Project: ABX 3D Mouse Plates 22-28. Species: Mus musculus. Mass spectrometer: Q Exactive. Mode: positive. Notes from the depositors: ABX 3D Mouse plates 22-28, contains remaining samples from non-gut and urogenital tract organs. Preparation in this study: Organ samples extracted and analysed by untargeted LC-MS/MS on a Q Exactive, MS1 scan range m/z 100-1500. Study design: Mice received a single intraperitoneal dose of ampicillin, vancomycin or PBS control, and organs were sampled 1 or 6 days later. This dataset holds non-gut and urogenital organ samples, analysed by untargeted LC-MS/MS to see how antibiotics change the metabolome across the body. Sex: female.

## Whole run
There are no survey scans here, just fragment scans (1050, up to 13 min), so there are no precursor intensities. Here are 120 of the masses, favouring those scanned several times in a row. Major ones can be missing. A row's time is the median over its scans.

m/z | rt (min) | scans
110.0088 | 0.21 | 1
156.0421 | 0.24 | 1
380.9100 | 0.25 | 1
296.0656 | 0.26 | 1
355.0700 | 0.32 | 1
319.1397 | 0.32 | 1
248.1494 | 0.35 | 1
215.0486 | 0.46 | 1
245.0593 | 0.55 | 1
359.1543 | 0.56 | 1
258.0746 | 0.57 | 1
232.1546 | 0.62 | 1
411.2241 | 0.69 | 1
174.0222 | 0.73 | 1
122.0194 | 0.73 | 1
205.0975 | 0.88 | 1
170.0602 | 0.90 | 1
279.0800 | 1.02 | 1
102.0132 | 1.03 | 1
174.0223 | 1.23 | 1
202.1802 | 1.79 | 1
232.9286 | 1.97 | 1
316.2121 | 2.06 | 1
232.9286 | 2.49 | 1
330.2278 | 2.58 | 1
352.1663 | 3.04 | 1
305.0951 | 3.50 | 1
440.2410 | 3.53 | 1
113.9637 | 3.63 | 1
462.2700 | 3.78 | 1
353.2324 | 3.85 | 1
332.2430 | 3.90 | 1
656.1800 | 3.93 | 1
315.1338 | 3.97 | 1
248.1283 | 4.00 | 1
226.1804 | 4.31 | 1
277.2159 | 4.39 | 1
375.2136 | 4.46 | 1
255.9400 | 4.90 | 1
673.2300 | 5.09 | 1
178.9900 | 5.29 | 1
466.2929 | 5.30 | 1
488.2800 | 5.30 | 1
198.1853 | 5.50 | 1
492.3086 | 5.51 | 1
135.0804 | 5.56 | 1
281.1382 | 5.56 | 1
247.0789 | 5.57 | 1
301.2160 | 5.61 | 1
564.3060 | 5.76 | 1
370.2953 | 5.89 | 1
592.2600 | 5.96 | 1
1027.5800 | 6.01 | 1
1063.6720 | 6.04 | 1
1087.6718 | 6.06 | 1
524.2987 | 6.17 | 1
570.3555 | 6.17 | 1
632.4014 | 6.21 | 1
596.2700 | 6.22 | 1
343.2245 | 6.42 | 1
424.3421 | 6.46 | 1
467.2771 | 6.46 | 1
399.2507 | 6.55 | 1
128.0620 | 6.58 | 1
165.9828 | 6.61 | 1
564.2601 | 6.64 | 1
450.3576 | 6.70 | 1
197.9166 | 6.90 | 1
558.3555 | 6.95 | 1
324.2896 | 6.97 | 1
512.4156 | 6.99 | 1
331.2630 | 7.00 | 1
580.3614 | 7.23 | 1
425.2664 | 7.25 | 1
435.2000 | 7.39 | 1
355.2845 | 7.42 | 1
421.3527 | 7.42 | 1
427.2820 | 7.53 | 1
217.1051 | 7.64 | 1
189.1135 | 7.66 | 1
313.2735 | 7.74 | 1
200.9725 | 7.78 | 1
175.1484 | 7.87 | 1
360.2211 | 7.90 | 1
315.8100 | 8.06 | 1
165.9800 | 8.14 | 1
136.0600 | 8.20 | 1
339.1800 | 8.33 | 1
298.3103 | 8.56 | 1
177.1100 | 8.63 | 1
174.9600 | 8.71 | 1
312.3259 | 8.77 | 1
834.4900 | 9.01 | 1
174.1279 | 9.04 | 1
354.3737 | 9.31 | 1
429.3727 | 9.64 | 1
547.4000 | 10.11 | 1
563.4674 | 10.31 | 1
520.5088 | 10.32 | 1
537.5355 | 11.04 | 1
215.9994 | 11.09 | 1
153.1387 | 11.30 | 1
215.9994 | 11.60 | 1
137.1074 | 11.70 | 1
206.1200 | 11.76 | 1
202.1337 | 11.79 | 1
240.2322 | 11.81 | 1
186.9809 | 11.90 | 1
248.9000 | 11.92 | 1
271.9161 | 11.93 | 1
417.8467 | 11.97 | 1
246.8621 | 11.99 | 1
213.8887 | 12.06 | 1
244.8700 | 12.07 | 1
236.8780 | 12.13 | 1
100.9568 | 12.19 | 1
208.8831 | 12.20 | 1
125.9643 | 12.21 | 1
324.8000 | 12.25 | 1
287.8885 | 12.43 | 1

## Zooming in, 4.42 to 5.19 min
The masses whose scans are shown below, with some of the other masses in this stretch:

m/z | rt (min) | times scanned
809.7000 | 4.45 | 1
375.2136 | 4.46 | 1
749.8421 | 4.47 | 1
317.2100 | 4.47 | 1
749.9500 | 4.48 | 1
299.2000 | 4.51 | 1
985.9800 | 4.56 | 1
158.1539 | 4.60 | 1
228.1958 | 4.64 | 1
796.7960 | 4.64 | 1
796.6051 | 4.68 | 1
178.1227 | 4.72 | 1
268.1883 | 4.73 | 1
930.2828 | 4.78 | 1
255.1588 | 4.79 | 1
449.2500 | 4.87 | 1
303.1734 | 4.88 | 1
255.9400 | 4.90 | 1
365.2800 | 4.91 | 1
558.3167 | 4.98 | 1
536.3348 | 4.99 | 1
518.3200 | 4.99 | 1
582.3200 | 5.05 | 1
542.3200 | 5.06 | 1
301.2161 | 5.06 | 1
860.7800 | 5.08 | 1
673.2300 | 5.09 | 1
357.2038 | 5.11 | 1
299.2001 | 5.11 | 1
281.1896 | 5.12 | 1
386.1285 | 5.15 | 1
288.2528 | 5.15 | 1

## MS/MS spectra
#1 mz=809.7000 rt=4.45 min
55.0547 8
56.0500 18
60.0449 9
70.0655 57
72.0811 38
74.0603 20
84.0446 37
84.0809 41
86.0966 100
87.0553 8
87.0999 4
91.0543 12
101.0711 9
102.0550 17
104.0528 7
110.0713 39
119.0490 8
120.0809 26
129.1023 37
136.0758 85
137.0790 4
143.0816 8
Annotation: Low-mass fragments fit 143.0816 C6H11N2O2+, 136.0758 C8H10NO+, 129.1023 C6H13N2O+, 120.0809 C8H10N+, 110.0713 C5H8N3+, 102.0550 C4H8NO2+, 101.0711 C4H9N2O+, 91.0543 C7H7+, 87.0553 C3H7N2O+, 86.0966 C5H12N+, 84.0809 C5H10N+, 84.0446 C4H6NO+, 74.0603 C3H8NO+, 72.0811 C4H10N+, 70.0655 C4H8N+, 60.0449 C2H6NO+, 56.0500 C3H6N+, 55.0547 C4H7+. Formula: undetermined. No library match.

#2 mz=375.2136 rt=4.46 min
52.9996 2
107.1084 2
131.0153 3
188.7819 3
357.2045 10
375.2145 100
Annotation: Likely formula C20H32O5 ([M+Na]+, ion C20H32NaO5+). Estimated probability 0.77.
Fragment ions: 375.2145 = C20H32NaO5+ (precursor) | 357.2045 = C20H30NaO4+ (loss of H2O) | 52.9996 = CH2NaO+

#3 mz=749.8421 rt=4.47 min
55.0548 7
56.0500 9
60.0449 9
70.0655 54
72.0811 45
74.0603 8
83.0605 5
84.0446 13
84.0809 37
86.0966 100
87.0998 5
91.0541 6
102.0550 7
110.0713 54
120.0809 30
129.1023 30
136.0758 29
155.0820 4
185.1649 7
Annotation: Low-mass fragments fit 136.0758 C8H10NO+, 129.1023 C6H13N2O+, 120.0809 C8H10N+, 110.0713 C5H8N3+, 102.0550 C4H8NO2+, 91.0541 C7H7+, 86.0966 C5H12N+, 84.0809 C5H10N+, 84.0446 C4H6NO+, 83.0605 C4H7N2+, 74.0603 C3H8NO+, 72.0811 C4H10N+, 70.0655 C4H8N+, 60.0449 C2H6NO+, 56.0500 C3H6N+, 55.0548 C4H7+. Formula: undetermined. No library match.

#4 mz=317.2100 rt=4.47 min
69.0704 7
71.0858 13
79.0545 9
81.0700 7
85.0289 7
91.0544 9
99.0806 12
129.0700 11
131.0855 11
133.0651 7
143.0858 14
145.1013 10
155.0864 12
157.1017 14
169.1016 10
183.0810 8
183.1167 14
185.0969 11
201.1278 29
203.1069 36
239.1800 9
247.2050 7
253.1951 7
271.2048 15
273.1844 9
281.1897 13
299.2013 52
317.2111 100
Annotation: The ion is C20H29O3+. Estimated probability 0.92.
Fragment ions: 317.2111 = C20H29O3+ (precursor) | 299.2013 = C20H27O2+ (loss of H2O) | 281.1897 = C20H25O+ (loss of 2 H2O) | 273.1844 = C18H25O2+ (loss of C2H4O) | 253.1951 = C19H25+ (loss of CH2O2 + H2O) | 247.2050 = C17H27O+ (loss of C3H2O2) | 239.1800 = C18H23+ (loss of C2H6O3) | 203.1069 = C13H15O2+ (loss of C7H14O) | 201.1278 = C14H17O+ (loss of C6H12O2) | 185.0969 = C13H13O+ (loss of C7H16O2) | 183.1167 = C14H15+ (loss of C6H14O3) | 169.1016 = C13H13+ (loss of C7H16O3) | 157.1017 = C12H13+ (loss of C8H16O3) | 155.0864 = C12H11+ (loss of C8H18O3) | 145.1013 = C11H13+ (loss of C9H16O3) | 143.0858 = C11H11+ (loss of C9H18O3) | 133.0651 = C9H9O+ (loss of C11H20O2) | 131.0855 = C10H11+ (loss of C10H18O3) | 129.0700 = C10H9+ (loss of C10H20O3) | 99.0806 = C6H11O+ | 91.0544 = C7H7+ | 85.0289 = C4H5O2+ | 81.0700 = C6H9+ | 79.0545 = C6H7+ | 71.0858 = C5H11+ | 69.0704 = C5H9+

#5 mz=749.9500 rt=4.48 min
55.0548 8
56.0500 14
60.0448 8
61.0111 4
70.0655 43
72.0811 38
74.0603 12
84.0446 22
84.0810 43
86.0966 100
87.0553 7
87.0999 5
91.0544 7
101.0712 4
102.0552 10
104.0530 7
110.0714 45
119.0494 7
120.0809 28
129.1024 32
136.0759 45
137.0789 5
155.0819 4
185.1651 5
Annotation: Low-mass fragments fit 136.0759 C8H10NO+, 129.1024 C6H13N2O+, 120.0809 C8H10N+, 110.0714 C5H8N3+, 102.0552 C4H8NO2+, 91.0544 C7H7+, 87.0553 C3H7N2O+, 86.0966 C5H12N+, 84.0810 C5H10N+, 84.0446 C4H6NO+, 74.0603 C3H8NO+, 72.0811 C4H10N+, 70.0655 C4H8N+, 60.0448 C2H6NO+, 56.0500 C3H6N+, 55.0548 C4H7+. Formula: undetermined. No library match.

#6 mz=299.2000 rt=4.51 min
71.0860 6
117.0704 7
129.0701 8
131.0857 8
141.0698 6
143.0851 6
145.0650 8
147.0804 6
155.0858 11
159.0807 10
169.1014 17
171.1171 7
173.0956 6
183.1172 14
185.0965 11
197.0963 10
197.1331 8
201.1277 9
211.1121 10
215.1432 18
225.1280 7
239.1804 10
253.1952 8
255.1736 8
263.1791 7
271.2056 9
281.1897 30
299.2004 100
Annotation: The ion is C20H27O2+. Estimated probability 1.00.
Fragment ions: 299.2004 = C20H27O2+ (precursor) | 281.1897 = C20H25O+ (loss of H2O) | 271.2056 = C19H27O+ (loss of CO) | 263.1791 = C20H23+ (loss of 2 H2O) | 255.1736 = C18H23O+ (loss of C2H4O) | 253.1952 = C19H25+ (loss of CH2O2) | 239.1804 = C18H23+ (loss of C2H4O2) | 225.1280 = C16H17O+ (loss of C4H10O) | 215.1432 = C15H19O+ (loss of C5H8O) | 211.1121 = C15H15O+ (loss of C5H12O) | 201.1277 = C14H17O+ (loss of C6H10O) | 197.1331 = C15H17+ (loss of C5H10O2) | 197.0963 = C14H13O+ (loss of C6H14O) | 185.0965 = C13H13O+ (loss of C7H14O) | 183.1172 = C14H15+ (loss of C6H12O2) | 173.0956 = C12H13O+ (loss of C8H14O) | 171.1171 = C13H15+ (loss of C7H12O2) | 169.1014 = C13H13+ (loss of C7H14O2) | 159.0807 = C11H11O+ (loss of C9H16O) | 155.0858 = C12H11+ (loss of C8H16O2) | 147.0804 = C10H11O+ (loss of C10H16O) | 145.0650 = C10H9O+ (loss of C10H18O) | 143.0851 = C11H11+ (loss of C9H16O2) | 141.0698 = C11H9+ (loss of C9H18O2) | 131.0857 = C10H11+ (loss of C10H16O2) | 129.0701 = C10H9+ (loss of C10H18O2) | 117.0704 = C9H9+ (loss of C11H18O2) | 71.0860 = C5H11+

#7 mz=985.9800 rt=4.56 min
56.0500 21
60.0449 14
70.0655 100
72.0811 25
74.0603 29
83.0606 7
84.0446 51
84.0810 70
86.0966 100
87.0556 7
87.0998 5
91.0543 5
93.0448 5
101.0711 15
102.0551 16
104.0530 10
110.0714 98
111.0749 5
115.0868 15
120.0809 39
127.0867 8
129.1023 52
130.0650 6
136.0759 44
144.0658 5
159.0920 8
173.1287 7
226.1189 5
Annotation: Low-mass fragments fit 173.1287 C8H17N2O2+, 159.0920 C10H11N2+, 144.0658 C6H10NO3+, 136.0759 C8H10NO+, 130.0650 C9H8N+, 129.1023 C6H13N2O+, 127.0867 C6H11N2O+, 120.0809 C8H10N+, 115.0868 C5H11N2O+, 110.0714 C5H8N3+, 102.0551 C4H8NO2+, 101.0711 C4H9N2O+, 93.0448 C5H5N2+, 91.0543 C7H7+, 87.0556 C3H7N2O+, 86.0966 C5H12N+, 84.0810 C5H10N+, 84.0446 C4H6NO+, 83.0606 C4H7N2+, 74.0603 C3H8NO+, 72.0811 C4H10N+, 70.0655 C4H8N+, 60.0449 C2H6NO+, 56.0500 C3H6N+. Formula: undetermined. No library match.

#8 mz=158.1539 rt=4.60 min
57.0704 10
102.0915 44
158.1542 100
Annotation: Likely formula C9H19NO ([M+H]+, ion C9H20NO+). Estimated probability 0.98.
Fragment ions: 158.1542 = C9H20NO+ (precursor) | 102.0915 = C5H12NO+ (loss of C4H8) | 57.0704 = C4H9+ (loss of C5H11NO)

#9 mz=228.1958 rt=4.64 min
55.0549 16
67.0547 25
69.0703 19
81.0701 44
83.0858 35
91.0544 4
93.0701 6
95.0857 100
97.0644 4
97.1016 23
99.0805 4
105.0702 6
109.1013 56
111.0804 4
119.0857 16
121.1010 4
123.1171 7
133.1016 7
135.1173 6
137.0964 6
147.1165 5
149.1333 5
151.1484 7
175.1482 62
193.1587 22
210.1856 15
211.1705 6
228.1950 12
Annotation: The ion is C13H26NO2+. Estimated probability 1.00. Likely class: Fatty Acyls.
Fragment ions: 228.1950 = C13H26NO2+ (precursor) | 210.1856 = C13H24NO+ (loss of H2O) | 193.1587 = C13H21O+ (loss of H2O + NH3) | 175.1482 = C13H19+ (loss of 2 H2O + NH3) | 151.1484 = C11H19+ (loss of C2H7NO2) | 149.1333 = C11H17+ | 147.1165 = C11H15+ | 135.1173 = C10H15+ | 133.1016 = C10H13+ | 123.1171 = C9H15+ (loss of C4H11NO2) | 121.1010 = C9H13+ | 119.0857 = C9H11+ | 111.0804 = C7H11O+ (loss of C6H15NO) | 109.1013 = C8H13+ (loss of C5H13NO2) | 105.0702 = C8H9+ | 99.0805 = C6H11O+ (loss of C7H15NO) | 97.1016 = C7H13+ (loss of C6H13NO2) | 97.0644 = C6H9O+ (loss of C7H17NO) | 95.0857 = C7H11+ (loss of C6H15NO2) | 93.0701 = C7H9+ | 91.0544 = C7H7+ | 83.0858 = C6H11+ (loss of C7H15NO2) | 81.0701 = C6H9+ (loss of C7H17NO2) | 69.0703 = C5H9+ (loss of C8H17NO2) | 67.0547 = C5H7+ (loss of C8H19NO2) | 55.0549 = C4H7+ (loss of C9H19NO2)

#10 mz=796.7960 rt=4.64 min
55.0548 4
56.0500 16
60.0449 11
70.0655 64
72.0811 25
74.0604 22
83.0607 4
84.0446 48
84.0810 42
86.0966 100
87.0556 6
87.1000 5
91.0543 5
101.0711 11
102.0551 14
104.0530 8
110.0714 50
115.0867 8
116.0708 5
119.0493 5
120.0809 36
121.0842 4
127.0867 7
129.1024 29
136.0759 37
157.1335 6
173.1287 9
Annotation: Low-mass fragments fit 173.1287 C8H17N2O2+, 157.1335 C8H17N2O+, 136.0759 C8H10NO+, 129.1024 C6H13N2O+, 127.0867 C6H11N2O+, 120.0809 C8H10N+, 116.0708 C5H10NO2+, 115.0867 C5H11N2O+, 110.0714 C5H8N3+, 102.0551 C4H8NO2+, 101.0711 C4H9N2O+, 91.0543 C7H7+, 87.0556 C3H7N2O+, 86.0966 C5H12N+, 84.0810 C5H10N+, 84.0446 C4H6NO+, 74.0604 C3H8NO+, 72.0811 C4H10N+, 70.0655 C4H8N+, 60.0449 C2H6NO+, 56.0500 C3H6N+. Formula: undetermined. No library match.

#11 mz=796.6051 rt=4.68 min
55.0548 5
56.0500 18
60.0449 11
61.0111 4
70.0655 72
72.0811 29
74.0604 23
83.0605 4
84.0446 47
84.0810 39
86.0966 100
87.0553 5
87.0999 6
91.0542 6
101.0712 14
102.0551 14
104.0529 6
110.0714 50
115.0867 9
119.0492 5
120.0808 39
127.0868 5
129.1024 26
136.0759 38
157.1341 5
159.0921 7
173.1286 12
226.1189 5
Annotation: Low-mass fragments fit 173.1286 C8H17N2O2+, 159.0921 C10H11N2+, 157.1341 C8H17N2O+, 136.0759 C8H10NO+, 129.1024 C6H13N2O+, 120.0808 C8H10N+, 115.0867 C5H11N2O+, 110.0714 C5H8N3+, 102.0551 C4H8NO2+, 101.0712 C4H9N2O+, 91.0542 C7H7+, 87.0553 C3H7N2O+, 86.0966 C5H12N+, 84.0810 C5H10N+, 84.0446 C4H6NO+, 74.0604 C3H8NO+, 72.0811 C4H10N+, 70.0655 C4H8N+, 60.0449 C2H6NO+, 56.0500 C3H6N+. Formula: undetermined. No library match.

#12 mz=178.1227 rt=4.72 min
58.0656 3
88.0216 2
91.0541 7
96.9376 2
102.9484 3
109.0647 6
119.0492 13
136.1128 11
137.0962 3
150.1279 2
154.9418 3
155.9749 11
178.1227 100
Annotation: The ion is C11H16NO+. Estimated probability 0.98.
Fragment ions: 178.1227 = C11H16NO+ (precursor) | 150.1279 = C10H16N+ (loss of CO) | 137.0962 = C9H13O+ (loss of C2H3N) | 136.1128 = C9H14N+ (loss of C2H2O) | 119.0492 = C8H7O+ (loss of C3H9N) | 109.0647 = C7H9O+ (loss of C4H7N) | 91.0541 = C7H7+ (loss of C4H9NO) | 58.0656 = C3H8N+ (loss of C8H8O)

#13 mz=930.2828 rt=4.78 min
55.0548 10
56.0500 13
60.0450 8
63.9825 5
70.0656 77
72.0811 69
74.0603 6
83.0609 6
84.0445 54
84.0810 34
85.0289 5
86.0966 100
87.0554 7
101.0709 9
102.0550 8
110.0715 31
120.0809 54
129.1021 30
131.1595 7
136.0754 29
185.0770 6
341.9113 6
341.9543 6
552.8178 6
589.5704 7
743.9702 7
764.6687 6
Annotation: Low-mass fragments fit 129.1021 C6H13N2O+, 120.0809 C8H10N+, 110.0715 C5H8N3+, 102.0550 C4H8NO2+, 101.0709 C4H9N2O+, 87.0554 C3H7N2O+, 86.0966 C5H12N+, 85.0289 C4H5O2+, 84.0810 C5H10N+, 84.0445 C4H6NO+, 83.0609 C4H7N2+, 74.0603 C3H8NO+, 72.0811 C4H10N+, 70.0656 C4H8N+, 60.0450 C2H6NO+, 56.0500 C3H6N+, 55.0548 C4H7+. Formula: undetermined. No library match.

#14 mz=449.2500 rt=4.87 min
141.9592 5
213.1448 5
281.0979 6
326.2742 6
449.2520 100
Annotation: Tentative composition C23H38NaO7+. A better scan would help confirm this.

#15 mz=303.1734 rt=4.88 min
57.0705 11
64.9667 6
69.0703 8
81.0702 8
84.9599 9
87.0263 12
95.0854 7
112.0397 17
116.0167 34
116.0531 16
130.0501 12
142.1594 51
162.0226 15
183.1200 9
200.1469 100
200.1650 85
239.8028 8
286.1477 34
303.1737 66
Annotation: [M+H]+ of C14H26N2O3S; probably 2-[(2-octyl-1,3-thiazolidine-4-carbonyl)amino]acetic acid, CCCCCCCCC1NC(C(=O)NCC(=O)O)CS1 or a near isomer. Estimated probability 0.71. Likely class: Carboxylic acids and derivatives.
Fragment ions: 303.1737 = C14H27N2O3S+ (precursor) | 286.1477 = C14H24NO3S+ (loss of NH3) | 200.1650 = C11H22NO2+ (loss of C3H5NOS) | 200.1469 = C11H22NS+ (loss of C3H5NO3) | 183.1200 = C11H19S+ (loss of C3H8N2O3) | 162.0226 = C5H8NO3S+ (loss of C9H19N) | 142.1594 = C9H20N+ (loss of C5H7NO3S) | 130.0501 = C5H8NO3+ (loss of C9H19NS) | 116.0531 = C5H10NS+ (loss of C9H17NO3) | 116.0167 = C4H6NOS+ (loss of C10H21NO2) | 112.0397 = C5H6NO2+ (loss of C9H21NOS) | 95.0854 = C7H11+ | 87.0263 = C4H7S+ | 81.0702 = C6H9+ | 69.0703 = C5H9+ | 57.0705 = C4H9+

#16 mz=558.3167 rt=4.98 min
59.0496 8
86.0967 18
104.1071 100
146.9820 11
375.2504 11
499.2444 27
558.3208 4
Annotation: Likely formula C26H50NO8P ([M+Na]+, ion C26H50NNaO8P+). Estimated probability 0.98.
Fragment ions: 558.3208 = C26H50NNaO8P+ (precursor) | 499.2444 = C23H41NaO8P+ (loss of C3H9N) | 375.2504 = C21H36NaO4+ (loss of C5H14NO4P) | 146.9820 = C2H5NaO4P+ | 104.1071 = C5H14NO+ | 86.0967 = C5H12N+ | 59.0496 = C3H7O+

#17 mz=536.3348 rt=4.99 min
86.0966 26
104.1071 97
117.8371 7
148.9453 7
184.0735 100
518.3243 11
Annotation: Appears at about the same time as scan 16, and together they fit one molecule, C26H50NO8P, as [M+Na]+ there and [M+H]+ here. A weak lead: LPC 18:2;O, C26H50NO8P, [M+H]+. Estimated probability 0.95.
Fragment ions: 518.3243 = C26H49NO7P+ (loss of H2O) | 184.0735 = C5H15NO4P+ | 104.1071 = C5H14NO+ | 86.0966 = C5H12N+

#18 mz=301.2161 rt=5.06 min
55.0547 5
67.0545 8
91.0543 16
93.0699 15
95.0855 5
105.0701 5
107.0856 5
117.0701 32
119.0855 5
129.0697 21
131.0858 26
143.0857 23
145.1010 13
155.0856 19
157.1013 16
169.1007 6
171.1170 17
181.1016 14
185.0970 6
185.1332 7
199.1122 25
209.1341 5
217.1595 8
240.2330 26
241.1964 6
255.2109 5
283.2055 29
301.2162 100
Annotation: The ion is C20H29O2+. Estimated probability 1.00.
Fragment ions: 301.2162 = C20H29O2+ (precursor) | 283.2055 = C20H27O+ (loss of H2O) | 255.2109 = C19H27+ (loss of CH2O2) | 217.1595 = C15H21O+ (loss of C5H8O) | 199.1122 = C14H15O+ (loss of C6H14O) | 185.1332 = C14H17+ (loss of C6H12O2) | 185.0970 = C13H13O+ (loss of C7H16O) | 171.1170 = C13H15+ (loss of C7H14O2) | 169.1007 = C13H13+ (loss of C7H16O2) | 157.1013 = C12H13+ (loss of C8H16O2) | 155.0856 = C12H11+ (loss of C8H18O2) | 145.1010 = C11H13+ (loss of C9H16O2) | 143.0857 = C11H11+ (loss of C9H18O2) | 131.0858 = C10H11+ (loss of C10H18O2) | 129.0697 = C10H9+ (loss of C10H20O2) | 119.0855 = C9H11+ (loss of C11H18O2) | 117.0701 = C9H9+ (loss of C11H20O2) | 107.0856 = C8H11+ (loss of C12H18O2) | 105.0701 = C8H9+ (loss of C12H20O2) | 95.0855 = C7H11+ | 93.0699 = C7H9+ | 91.0543 = C7H7+ | 67.0545 = C5H7+ | 55.0547 = C4H7+

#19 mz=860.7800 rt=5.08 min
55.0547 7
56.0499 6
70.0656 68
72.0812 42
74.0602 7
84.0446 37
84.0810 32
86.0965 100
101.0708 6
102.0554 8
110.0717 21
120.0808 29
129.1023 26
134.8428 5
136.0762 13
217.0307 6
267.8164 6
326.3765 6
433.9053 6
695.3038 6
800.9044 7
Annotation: Low-mass fragments fit 136.0762 C8H10NO+, 129.1023 C6H13N2O+, 120.0808 C8H10N+, 110.0717 C5H8N3+, 102.0554 C4H8NO2+, 101.0708 C4H9N2O+, 86.0965 C5H12N+, 84.0810 C5H10N+, 84.0446 C4H6NO+, 74.0602 C3H8NO+, 72.0812 C4H10N+, 70.0656 C4H8N+, 56.0499 C3H6N+, 55.0547 C4H7+. Formula: undetermined. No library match.

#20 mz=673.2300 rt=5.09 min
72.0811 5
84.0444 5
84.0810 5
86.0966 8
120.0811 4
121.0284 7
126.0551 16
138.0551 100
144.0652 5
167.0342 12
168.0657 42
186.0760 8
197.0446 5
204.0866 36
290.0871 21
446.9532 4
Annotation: The ion is C25H41N2O19+. Estimated probability 1.00.
Chance of each structure for C25H42N2O20 [M+H-H2O]+: beta-Neup5Gc-(2->6)-Galp-(1->4)-GlcpNAc, CC(=O)NC1C(O)OC(CO)C(OC2OC(COC3(C(=O)O)CC(O)C(NC(=O)CO)C(C(O)C(O)CO)O3)C(O)C(O)C2O)C1O 9% | alpha-Neup5Gc-(2->3)-Galp-(1->4)-GlcNAcp, CC(=O)NC1C(O)OC(CO)C(OC2OC(CO)C(O)C(OC3(C(=O)O)CC(O)C(NC(=O)CO)C(C(O)C(O)CO)O3)C2O)C1O 4% | not listed 87%
Fragment ions: 290.0871 = C11H16NO8+ | 204.0866 = C8H14NO5+ | 197.0446 = C9H9O5+ | 186.0760 = C8H12NO4+ | 168.0657 = C8H10NO3+ | 167.0342 = C8H7O4+ | 144.0652 = C6H10NO3+ | 138.0551 = C7H8NO2+ | 126.0551 = C6H8NO2+ | 121.0284 = C7H5O2+ | 120.0811 = C8H10N+ | 86.0966 = C5H12N+ | 84.0810 = C5H10N+ | 84.0444 = C4H6NO+ | 72.0811 = C4H10N+

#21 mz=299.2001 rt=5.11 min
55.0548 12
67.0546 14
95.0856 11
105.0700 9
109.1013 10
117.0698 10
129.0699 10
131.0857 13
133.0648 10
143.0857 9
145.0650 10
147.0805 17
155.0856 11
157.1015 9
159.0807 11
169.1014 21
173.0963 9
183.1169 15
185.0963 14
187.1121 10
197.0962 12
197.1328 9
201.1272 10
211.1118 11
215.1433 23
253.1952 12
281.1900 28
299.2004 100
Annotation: The ion is C20H27O2+. Estimated probability 1.00.
Fragment ions: 299.2004 = C20H27O2+ (precursor) | 281.1900 = C20H25O+ (loss of H2O) | 253.1952 = C19H25+ (loss of CH2O2) | 215.1433 = C15H19O+ (loss of C5H8O) | 211.1118 = C15H15O+ (loss of C5H12O) | 201.1272 = C14H17O+ (loss of C6H10O) | 197.1328 = C15H17+ (loss of C5H10O2) | 197.0962 = C14H13O+ (loss of C6H14O) | 187.1121 = C13H15O+ (loss of C7H12O) | 185.0963 = C13H13O+ (loss of C7H14O) | 183.1169 = C14H15+ (loss of C6H12O2) | 173.0963 = C12H13O+ (loss of C8H14O) | 169.1014 = C13H13+ (loss of C7H14O2) | 159.0807 = C11H11O+ (loss of C9H16O) | 157.1015 = C12H13+ (loss of C8H14O2) | 155.0856 = C12H11+ (loss of C8H16O2) | 147.0805 = C10H11O+ (loss of C10H16O) | 145.0650 = C10H9O+ (loss of C10H18O) | 143.0857 = C11H11+ (loss of C9H16O2) | 133.0648 = C9H9O+ (loss of C11H18O) | 131.0857 = C10H11+ (loss of C10H16O2) | 129.0699 = C10H9+ (loss of C10H18O2) | 117.0698 = C9H9+ (loss of C11H18O2) | 109.1013 = C8H13+ (loss of C12H14O2) | 105.0700 = C8H9+ (loss of C12H18O2) | 95.0856 = C7H11+ | 67.0546 = C5H7+ | 55.0548 = C4H7+

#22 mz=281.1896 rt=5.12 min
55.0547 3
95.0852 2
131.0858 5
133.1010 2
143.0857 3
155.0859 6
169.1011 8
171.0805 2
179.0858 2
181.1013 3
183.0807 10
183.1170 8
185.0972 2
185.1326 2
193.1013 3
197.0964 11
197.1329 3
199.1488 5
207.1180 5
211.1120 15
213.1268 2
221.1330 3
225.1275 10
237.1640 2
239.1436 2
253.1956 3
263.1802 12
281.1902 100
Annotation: The ion is C20H25O+. Estimated probability 0.97.
Fragment ions: 281.1902 = C20H25O+ (precursor) | 263.1802 = C20H23+ (loss of H2O) | 253.1956 = C19H25+ (loss of CO) | 239.1436 = C17H19O+ (loss of C3H6) | 237.1640 = C18H21+ (loss of C2H4O) | 225.1275 = C16H17O+ (loss of C4H8) | 221.1330 = C17H17+ (loss of C3H8O) | 213.1268 = C15H17O+ (loss of C5H8) | 211.1120 = C15H15O+ (loss of C5H10) | 207.1180 = C16H15+ (loss of C4H10O) | 199.1488 = C15H19+ (loss of C5H6O) | 197.1329 = C15H17+ (loss of C5H8O) | 197.0964 = C14H13O+ (loss of C6H12) | 193.1013 = C15H13+ (loss of C5H12O) | 185.1326 = C14H17+ (loss of C6H8O) | 185.0972 = C13H13O+ (loss of C7H12) | 183.1170 = C14H15+ (loss of C6H10O) | 183.0807 = C13H11O+ (loss of C7H14) | 181.1013 = C14H13+ (loss of C6H12O) | 179.0858 = C14H11+ (loss of C6H14O) | 171.0805 = C12H11O+ (loss of C8H14) | 169.1011 = C13H13+ (loss of C7H12O) | 155.0859 = C12H11+ (loss of C8H14O) | 143.0857 = C11H11+ (loss of C9H14O) | 133.1010 = C10H13+ (loss of C10H12O) | 131.0858 = C10H11+ (loss of C10H14O) | 95.0852 = C7H11+ (loss of C13H14O) | 55.0547 = C4H7+

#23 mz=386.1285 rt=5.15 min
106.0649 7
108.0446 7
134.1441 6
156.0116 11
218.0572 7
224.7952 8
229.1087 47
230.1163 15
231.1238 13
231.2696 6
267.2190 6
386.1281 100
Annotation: Likely formula C18H19N5O3S ([M+H]+, ion C18H20N5O3S+). Estimated probability 0.95. Likely class: Benzene and substituted derivatives.
Chance of each structure for C18H19N5O3S [M+H]+: Nc1ccc(S(=O)(=O)Nc2nc3ccccc3nc2N2CCOCC2)cc1 11% | not listed 89%
Fragment ions: 386.1281 = C18H20N5O3S+ (precursor) | 231.1238 = C12H15N4O+ (loss of C6H5NO2S) | 230.1163 = C12H14N4O+• | 229.1087 = C12H13N4O+ (loss of C6H7NO2S) | 218.0572 = C10H8N3O3+ (loss of C8H12N2S) | 156.0116 = C6H6NO2S+ | 108.0446 = C6H6NO+ | 106.0649 = C7H8N+

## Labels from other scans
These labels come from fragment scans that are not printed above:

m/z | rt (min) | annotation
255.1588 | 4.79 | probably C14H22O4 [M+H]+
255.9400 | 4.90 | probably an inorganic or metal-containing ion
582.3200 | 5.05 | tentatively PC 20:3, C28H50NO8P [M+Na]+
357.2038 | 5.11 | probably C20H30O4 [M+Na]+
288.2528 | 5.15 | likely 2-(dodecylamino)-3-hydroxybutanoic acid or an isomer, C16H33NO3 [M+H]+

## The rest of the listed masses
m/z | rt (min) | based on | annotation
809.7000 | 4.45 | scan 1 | not assigned
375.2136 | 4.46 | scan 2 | probably C20H32O5 [M+Na]+
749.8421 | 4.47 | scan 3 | not assigned
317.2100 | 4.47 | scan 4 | C20H29O3+
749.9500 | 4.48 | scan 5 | not assigned
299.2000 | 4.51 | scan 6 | C20H27O2+
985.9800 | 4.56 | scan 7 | not assigned
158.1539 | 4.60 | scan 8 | probably C9H19NO [M+H]+
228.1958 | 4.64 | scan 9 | C13H26NO2+
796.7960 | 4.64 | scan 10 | not assigned
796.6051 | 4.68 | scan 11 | not assigned
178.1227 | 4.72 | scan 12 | C11H16NO+
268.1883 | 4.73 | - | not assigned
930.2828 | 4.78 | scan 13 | not assigned
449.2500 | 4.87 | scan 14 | tentatively C23H38NaO7+
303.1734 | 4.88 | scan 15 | likely 2-[(2-octyl-1,3-thiazolidine-4-carbonyl)amino]acetic acid or an isomer, C14H26N2O3S [M+H]+
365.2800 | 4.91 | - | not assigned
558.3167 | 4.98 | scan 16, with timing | probably [M+Na]+ of the molecule that gives 536.3348 (tentatively LPC 18:2;O)
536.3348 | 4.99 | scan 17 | tentatively LPC 18:2;O, C26H50NO8P [M+H]+
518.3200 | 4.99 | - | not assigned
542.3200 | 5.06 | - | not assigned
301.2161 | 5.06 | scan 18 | C20H29O2+
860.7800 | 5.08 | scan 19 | not assigned
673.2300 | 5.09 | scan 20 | C25H41N2O19+
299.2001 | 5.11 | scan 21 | C20H27O2+
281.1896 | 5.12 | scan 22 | C20H25O+
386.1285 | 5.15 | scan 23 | probably C18H19N5O3S [M+H]+

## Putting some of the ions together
- At 4.99 min, 2 masses probably come from one molecule, tentatively LPC 18:2;O (C26H50NO8P): 536.3348 [M+H]+ and 558.3167 [M+Na]+.